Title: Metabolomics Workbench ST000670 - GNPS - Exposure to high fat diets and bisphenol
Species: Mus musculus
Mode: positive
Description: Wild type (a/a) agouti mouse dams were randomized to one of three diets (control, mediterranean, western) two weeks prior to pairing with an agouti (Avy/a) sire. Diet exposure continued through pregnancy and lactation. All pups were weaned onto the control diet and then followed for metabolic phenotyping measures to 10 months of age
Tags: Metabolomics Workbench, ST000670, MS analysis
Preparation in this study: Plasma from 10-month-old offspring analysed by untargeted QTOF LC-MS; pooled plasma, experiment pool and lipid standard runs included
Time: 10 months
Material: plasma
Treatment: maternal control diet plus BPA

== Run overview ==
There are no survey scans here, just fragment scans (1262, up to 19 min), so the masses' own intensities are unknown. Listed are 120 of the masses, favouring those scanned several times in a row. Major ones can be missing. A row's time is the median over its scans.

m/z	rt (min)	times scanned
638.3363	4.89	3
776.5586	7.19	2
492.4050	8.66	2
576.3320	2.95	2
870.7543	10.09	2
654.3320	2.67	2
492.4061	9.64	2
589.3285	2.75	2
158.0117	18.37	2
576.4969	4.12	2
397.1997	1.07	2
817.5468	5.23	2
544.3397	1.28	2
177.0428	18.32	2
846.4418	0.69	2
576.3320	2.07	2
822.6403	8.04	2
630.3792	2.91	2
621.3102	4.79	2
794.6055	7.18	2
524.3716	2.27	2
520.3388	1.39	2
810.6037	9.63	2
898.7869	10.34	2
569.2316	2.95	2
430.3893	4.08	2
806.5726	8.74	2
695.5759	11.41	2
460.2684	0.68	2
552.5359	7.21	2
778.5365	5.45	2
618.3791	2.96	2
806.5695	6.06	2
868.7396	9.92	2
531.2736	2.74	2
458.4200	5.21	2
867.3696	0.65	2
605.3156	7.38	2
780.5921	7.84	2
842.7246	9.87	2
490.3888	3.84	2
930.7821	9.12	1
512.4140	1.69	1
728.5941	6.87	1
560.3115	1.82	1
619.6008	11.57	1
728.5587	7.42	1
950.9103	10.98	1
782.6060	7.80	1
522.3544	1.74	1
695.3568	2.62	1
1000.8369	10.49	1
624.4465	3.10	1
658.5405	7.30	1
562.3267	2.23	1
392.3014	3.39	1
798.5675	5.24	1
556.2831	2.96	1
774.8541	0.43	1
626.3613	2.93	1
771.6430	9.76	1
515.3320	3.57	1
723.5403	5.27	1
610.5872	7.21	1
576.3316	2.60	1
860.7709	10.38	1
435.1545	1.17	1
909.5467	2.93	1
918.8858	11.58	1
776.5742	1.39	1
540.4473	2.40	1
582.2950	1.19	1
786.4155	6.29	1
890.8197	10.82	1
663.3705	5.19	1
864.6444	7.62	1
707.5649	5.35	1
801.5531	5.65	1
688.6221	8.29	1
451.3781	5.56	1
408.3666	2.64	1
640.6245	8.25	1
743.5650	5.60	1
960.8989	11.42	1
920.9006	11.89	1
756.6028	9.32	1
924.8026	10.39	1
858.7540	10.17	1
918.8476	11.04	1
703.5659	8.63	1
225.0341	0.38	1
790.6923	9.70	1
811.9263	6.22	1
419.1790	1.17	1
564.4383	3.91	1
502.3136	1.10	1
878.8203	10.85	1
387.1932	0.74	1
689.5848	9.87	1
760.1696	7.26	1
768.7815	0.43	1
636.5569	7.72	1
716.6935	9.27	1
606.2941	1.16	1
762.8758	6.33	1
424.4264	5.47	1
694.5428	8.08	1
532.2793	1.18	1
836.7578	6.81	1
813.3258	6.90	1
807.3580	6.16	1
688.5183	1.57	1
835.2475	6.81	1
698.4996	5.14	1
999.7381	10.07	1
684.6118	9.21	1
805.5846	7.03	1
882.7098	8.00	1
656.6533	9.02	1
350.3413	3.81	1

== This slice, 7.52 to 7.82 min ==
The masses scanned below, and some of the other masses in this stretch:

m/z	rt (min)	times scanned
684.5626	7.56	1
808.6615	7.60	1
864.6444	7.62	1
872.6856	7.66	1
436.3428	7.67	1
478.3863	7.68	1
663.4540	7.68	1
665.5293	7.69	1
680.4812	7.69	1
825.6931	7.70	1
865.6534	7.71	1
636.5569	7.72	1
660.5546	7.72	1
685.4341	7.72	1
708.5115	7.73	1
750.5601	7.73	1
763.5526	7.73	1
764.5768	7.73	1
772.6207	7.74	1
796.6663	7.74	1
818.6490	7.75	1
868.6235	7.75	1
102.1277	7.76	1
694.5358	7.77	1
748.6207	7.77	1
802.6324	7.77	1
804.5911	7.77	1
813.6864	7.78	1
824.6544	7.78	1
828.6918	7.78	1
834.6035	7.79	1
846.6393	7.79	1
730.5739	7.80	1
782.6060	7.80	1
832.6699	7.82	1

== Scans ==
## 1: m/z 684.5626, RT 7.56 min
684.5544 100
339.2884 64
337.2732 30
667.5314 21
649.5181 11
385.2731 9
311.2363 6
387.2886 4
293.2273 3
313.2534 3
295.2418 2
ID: Likely formula C43H70O5 ([M+NH4]+, ion C43H74NO5+). Estimated probability 0.96. Class: Glycerolipids.
Peaks:
- 684.5544 = precursor
- 667.5314 = C43H71O5+ (loss of NH3)
- 649.5181 = C43H69O4+ (loss of H2O + NH3)
- 387.2886 = C25H39O3+
- 385.2731 = C25H37O3+
- 339.2884 = C21H39O3+
- 337.2732 = C21H37O3+
- 313.2534 = C22H33O+
- 311.2363 = C22H31O+
- 293.2273 = C22H29+

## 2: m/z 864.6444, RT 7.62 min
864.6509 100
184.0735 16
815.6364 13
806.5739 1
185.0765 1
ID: Probably PC 42:5, C50H90NO8P, as [M+H]+. Estimated probability 0.81.
Peaks:
- 864.6509 = precursor
- 806.5739 = C46H81NO8P+ (loss of C4H10)
- 184.0735 = C5H15NO4P+

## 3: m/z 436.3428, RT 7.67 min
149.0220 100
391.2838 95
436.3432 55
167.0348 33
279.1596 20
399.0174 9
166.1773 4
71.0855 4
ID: Likely formula C26H42O4 ([M+NH4]+, ion C26H46NO4+). Estimated probability 0.94. Class: Benzene and substituted derivatives.
Peaks:
- 436.3432 = precursor
- 391.2838 = C24H39O4+ (loss of C2H7N)
- 279.1596 = C16H23O4+
- 167.0348 = C8H7O4+

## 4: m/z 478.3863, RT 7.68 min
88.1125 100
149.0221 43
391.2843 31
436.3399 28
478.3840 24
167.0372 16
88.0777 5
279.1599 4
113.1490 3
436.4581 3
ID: Tentative composition C29H52NO4+. Estimated probability 0.83.
Peaks:
- 478.3840 = precursor
- 436.3399 = C26H46NO4+ (loss of C3H6)
- 391.2843 = C24H39O4+ (loss of C5H13N)
- 279.1599 = C16H23O4+
- 88.1125 = C5H14N+

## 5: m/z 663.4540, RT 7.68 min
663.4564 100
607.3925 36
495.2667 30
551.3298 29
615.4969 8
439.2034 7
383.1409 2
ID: [M+H]+ of Tris(2,4-di-tert-butylphenyl)phosphate (C42H63O4P); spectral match. CC(C)(C)c1ccc(OP(=O)(Oc2ccc(C(C)(C)C)cc2C(C)(C)C)Oc2ccc(C(C)(C)C)cc2C(C)(C)C)c(C(C)(C)C)c1.
Peaks:
- 663.4564 = precursor
- 607.3925 = C38H56O4P+ (loss of C4H8)
- 551.3298 = C34H48O4P+
- 495.2667 = C30H40O4P+
- 439.2034 = C26H32O4P+
- 383.1409 = C22H24O4P+

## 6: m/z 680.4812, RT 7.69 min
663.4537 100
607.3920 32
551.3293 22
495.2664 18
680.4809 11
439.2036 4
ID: Appears at about the same time as scan 5, and the two masses fit one molecule, C42H63O4P, as [M+H]+ there and [M+NH4]+ here. [M+NH4]+ of C42H63O4P, probably Tris(2,4-di-tert-butylphenyl)phosphate, CC(C)(C)c1ccc(OP(=O)(Oc2ccc(C(C)(C)C)cc2C(C)(C)C)Oc2ccc(C(C)(C)C)cc2C(C)(C)C)c(C(C)(C)C)c1. Estimated probability 0.73. Class: Organic phosphoric acids and derivatives.
Peaks:
- 680.4809 = precursor
- 663.4537 = C42H64O4P+ (loss of NH3)
- 607.3920 = C38H56O4P+ (loss of C4H11N)
- 551.3293 = C34H48O4P+
- 495.2664 = C30H40O4P+
Candidates for C42H63O4P [M+NH4]+, with the chance of each:
- Tris(2,4-di-tert-butylphenyl)phosphate, CC(C)(C)c1ccc(OP(=O)(Oc2ccc(C(C)(C)C)cc2C(C)(C)C)Oc2ccc(C(C)(C)C)cc2C(C)(C)C)c(C(C)(C)C)c1, p=0.73
- tris(3,5-ditert-butylphenyl) phosphate, CC(C)(C)c1cc(OP(=O)(Oc2cc(C(C)(C)C)cc(C(C)(C)C)c2)Oc2cc(C(C)(C)C)cc(C(C)(C)C)c2)cc(C(C)(C)C)c1, p=0.04
- not listed, p=0.23

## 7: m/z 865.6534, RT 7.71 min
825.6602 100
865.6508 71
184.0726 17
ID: Tentative composition C50H91NO8P+. What was isolated is the M+1 isotope of that ion.

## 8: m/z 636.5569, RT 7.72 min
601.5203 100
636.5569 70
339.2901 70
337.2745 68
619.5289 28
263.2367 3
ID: [M+NH4]+ of DG 18:1_18:2, C39H70O5 (rule-based lipid annotation).
Peaks:
- 636.5569 = precursor
- 619.5289 = C39H71O5+ (loss of NH3)
- 601.5203 = C39H69O4+ (loss of H2O + NH3)
- 339.2901 = C21H39O3+
- 337.2745 = C21H37O3+

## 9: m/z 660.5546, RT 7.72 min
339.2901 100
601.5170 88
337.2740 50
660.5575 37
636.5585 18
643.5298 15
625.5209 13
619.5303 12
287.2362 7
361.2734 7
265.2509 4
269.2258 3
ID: Lipid: DG 38:5 (C41H70O5, [M+NH4]+). Sum composition; the individual chains are not resolved.
Peaks:
- 660.5575 = precursor
- 643.5298 = C41H71O5+ (loss of NH3)
- 625.5209 = C41H69O4+ (loss of H2O + NH3)
- 619.5303 = C39H71O5+ (loss of C2H3N)
- 601.5170 = C39H69O4+ (loss of C2H5NO)
- 361.2734 = C23H37O3+
- 339.2901 = C21H39O3+
- 337.2740 = C21H37O3+
- 287.2362 = C20H31O+
- 265.2509 = C18H33O+

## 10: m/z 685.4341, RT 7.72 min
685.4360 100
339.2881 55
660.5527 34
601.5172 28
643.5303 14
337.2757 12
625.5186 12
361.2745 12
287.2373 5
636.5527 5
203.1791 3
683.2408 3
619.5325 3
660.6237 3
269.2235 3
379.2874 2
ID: Elutes with scan 5, and the two masses fit one molecule, C42H63O4P, as [M+H]+ there and [M+Na]+ here. So this ion is probably C42H63NaO4P+.

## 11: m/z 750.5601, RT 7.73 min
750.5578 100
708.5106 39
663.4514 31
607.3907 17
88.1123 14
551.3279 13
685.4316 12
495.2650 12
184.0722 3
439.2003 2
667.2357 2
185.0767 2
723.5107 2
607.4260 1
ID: Neutral losses: C3H6 to 708.5106. Small ions: 88.1123 C5H14N+.

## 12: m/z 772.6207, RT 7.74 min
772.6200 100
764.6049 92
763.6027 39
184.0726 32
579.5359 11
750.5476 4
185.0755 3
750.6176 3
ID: Ion formula C44H87NO7P+; adduct and structure open.

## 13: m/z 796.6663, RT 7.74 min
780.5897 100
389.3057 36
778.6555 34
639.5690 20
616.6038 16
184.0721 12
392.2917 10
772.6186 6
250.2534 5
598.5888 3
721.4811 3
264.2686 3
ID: Tentative composition C47H90NO8+. This scan alone may not settle the call.

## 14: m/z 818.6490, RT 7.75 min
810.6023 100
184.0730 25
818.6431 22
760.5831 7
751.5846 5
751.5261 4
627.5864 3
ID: Tentative composition C47H89NNaO8+. This ion alone may not settle the call. Much of the strong signal is not assigned to this ion.

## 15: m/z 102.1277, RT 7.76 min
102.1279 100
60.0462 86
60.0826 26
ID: Tentative composition C6H16N+.

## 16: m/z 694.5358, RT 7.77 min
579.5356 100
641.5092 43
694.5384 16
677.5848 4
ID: Ion formula C37H77NO8P+; adduct and structure open. This scan alone may not settle the call.

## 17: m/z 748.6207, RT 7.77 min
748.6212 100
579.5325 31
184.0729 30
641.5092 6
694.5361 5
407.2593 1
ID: ether phosphatidylcholine; PC O-34:0; C42H86NO7P; [M+H]+.
Peaks:
- 748.6212 = precursor
- 579.5325 = C37H71O4+
- 184.0729 = C5H15NO4P+

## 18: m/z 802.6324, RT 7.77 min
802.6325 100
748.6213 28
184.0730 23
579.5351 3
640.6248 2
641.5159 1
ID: Lipid: PC 37:1 (C45H88NO8P, [M+H]+).
Peaks:
- 802.6325 = precursor
- 748.6213 = C42H87NO7P+ (loss of C3H2O)
- 640.6248 = C40H82NO4+
- 579.5351 = C37H71O4+
- 184.0730 = C5H15NO4P+

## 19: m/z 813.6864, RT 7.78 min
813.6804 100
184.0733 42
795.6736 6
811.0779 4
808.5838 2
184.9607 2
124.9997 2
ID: Fragments are those of a sphingomyelin. Mass fits SM 42:2;O2, C47H93N2O6P, as [M+H]+. Sum composition; the individual chains are not resolved.
Peaks:
- 813.6804 = precursor
- 795.6736 = C47H92N2O5P+ (loss of H2O)
- 184.0733 = C5H15NO4P+

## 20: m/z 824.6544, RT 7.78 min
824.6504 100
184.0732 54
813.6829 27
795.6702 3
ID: ether phosphatidylcholine; PC O-40:4; C48H90NO7P; [M+H]+.
Peaks:
- 824.6504 = precursor
- 184.0732 = C5H15NO4P+

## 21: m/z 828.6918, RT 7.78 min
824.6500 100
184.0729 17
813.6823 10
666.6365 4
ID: Tentative composition C48H94NO9+. Much of the strong signal is not assigned to this ion.

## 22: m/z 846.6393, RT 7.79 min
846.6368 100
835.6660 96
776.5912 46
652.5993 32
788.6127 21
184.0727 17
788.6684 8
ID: Elutes with scan 20, and the two masses fit one molecule, C48H90NO7P, as [M+H]+ there and [M+Na]+ here. The ion is then C48H90NNaO7P+.

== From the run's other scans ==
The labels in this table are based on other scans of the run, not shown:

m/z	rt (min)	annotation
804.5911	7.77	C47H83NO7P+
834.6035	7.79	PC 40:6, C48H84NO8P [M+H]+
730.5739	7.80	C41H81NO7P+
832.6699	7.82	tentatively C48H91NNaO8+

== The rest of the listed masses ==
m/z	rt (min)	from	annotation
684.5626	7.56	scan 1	probably C43H70O5 [M+NH4]+
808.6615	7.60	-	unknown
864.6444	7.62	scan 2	likely PC 42:5, C50H90NO8P [M+H]+
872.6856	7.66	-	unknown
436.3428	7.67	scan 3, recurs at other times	probably C26H42O4 [M+NH4]+ (perhaps background, or a peak's tail)
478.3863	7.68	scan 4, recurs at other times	tentatively C29H52NO4+ (perhaps background, or a peak's tail)
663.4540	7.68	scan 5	putatively Tris(2,4-di-tert-butylphenyl)phosphate, C42H63O4P [M+H]+, usually a lab contaminant
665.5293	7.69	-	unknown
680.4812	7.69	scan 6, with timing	probably [M+NH4]+ of the molecule that gives 663.4540 (putatively Tris(2,4-di-tert-butylphenyl)phosphate), usually a lab contaminant
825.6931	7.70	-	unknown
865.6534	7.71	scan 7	perhaps an isotope peak of C50H91NO8P+
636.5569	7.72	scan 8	DG 18:1_18:2, C39H70O5 [M+NH4]+
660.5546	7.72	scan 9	DG 38:5, C41H70O5 [M+NH4]+
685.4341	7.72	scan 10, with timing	probably [M+Na]+ of the molecule that gives 663.4540 (putatively Tris(2,4-di-tert-butylphenyl)phosphate), usually a lab contaminant
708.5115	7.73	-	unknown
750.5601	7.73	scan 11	unknown
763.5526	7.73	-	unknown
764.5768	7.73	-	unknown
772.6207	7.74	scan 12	probably C44H87NO7P+
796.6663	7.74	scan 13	tentatively C47H90NO8+
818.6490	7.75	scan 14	tentatively C47H89NNaO8+ (the spectrum may be mixed)
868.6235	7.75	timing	probably [M+2Na-H]+ of the molecule that gives 824.6544 (PC O-40:4)
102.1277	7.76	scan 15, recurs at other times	tentatively C6H16N+ (perhaps background, or a peak's tail)
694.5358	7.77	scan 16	probably C37H77NO8P+
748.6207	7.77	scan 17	PC O-34:0, C42H86NO7P [M+H]+
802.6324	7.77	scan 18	PC 37:1, C45H88NO8P [M+H]+
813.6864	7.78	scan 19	SM 42:2;O2, C47H93N2O6P [M+H]+
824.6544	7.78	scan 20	PC O-40:4, C48H90NO7P [M+H]+
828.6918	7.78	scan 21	tentatively C48H94NO9+ (the spectrum may be mixed)
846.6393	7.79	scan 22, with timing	probably [M+Na]+ of the molecule that gives 824.6544 (PC O-40:4)
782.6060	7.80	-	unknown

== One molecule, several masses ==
- At 7.68 min, 3 masses probably come from one molecule, putatively Tris(2,4-di-tert-butylphenyl)phosphate (C42H63O4P), usually a lab contaminant: 663.4540 [M+H]+, 685.4341 [M+Na]+ and 680.4812 [M+NH4]+.
- At 7.78 min, 3 masses probably come from one molecule, PC O-40:4 (C48H90NO7P): 824.6544 [M+H]+, 846.6393 [M+Na]+ and 868.6235 [M+2Na-H]+.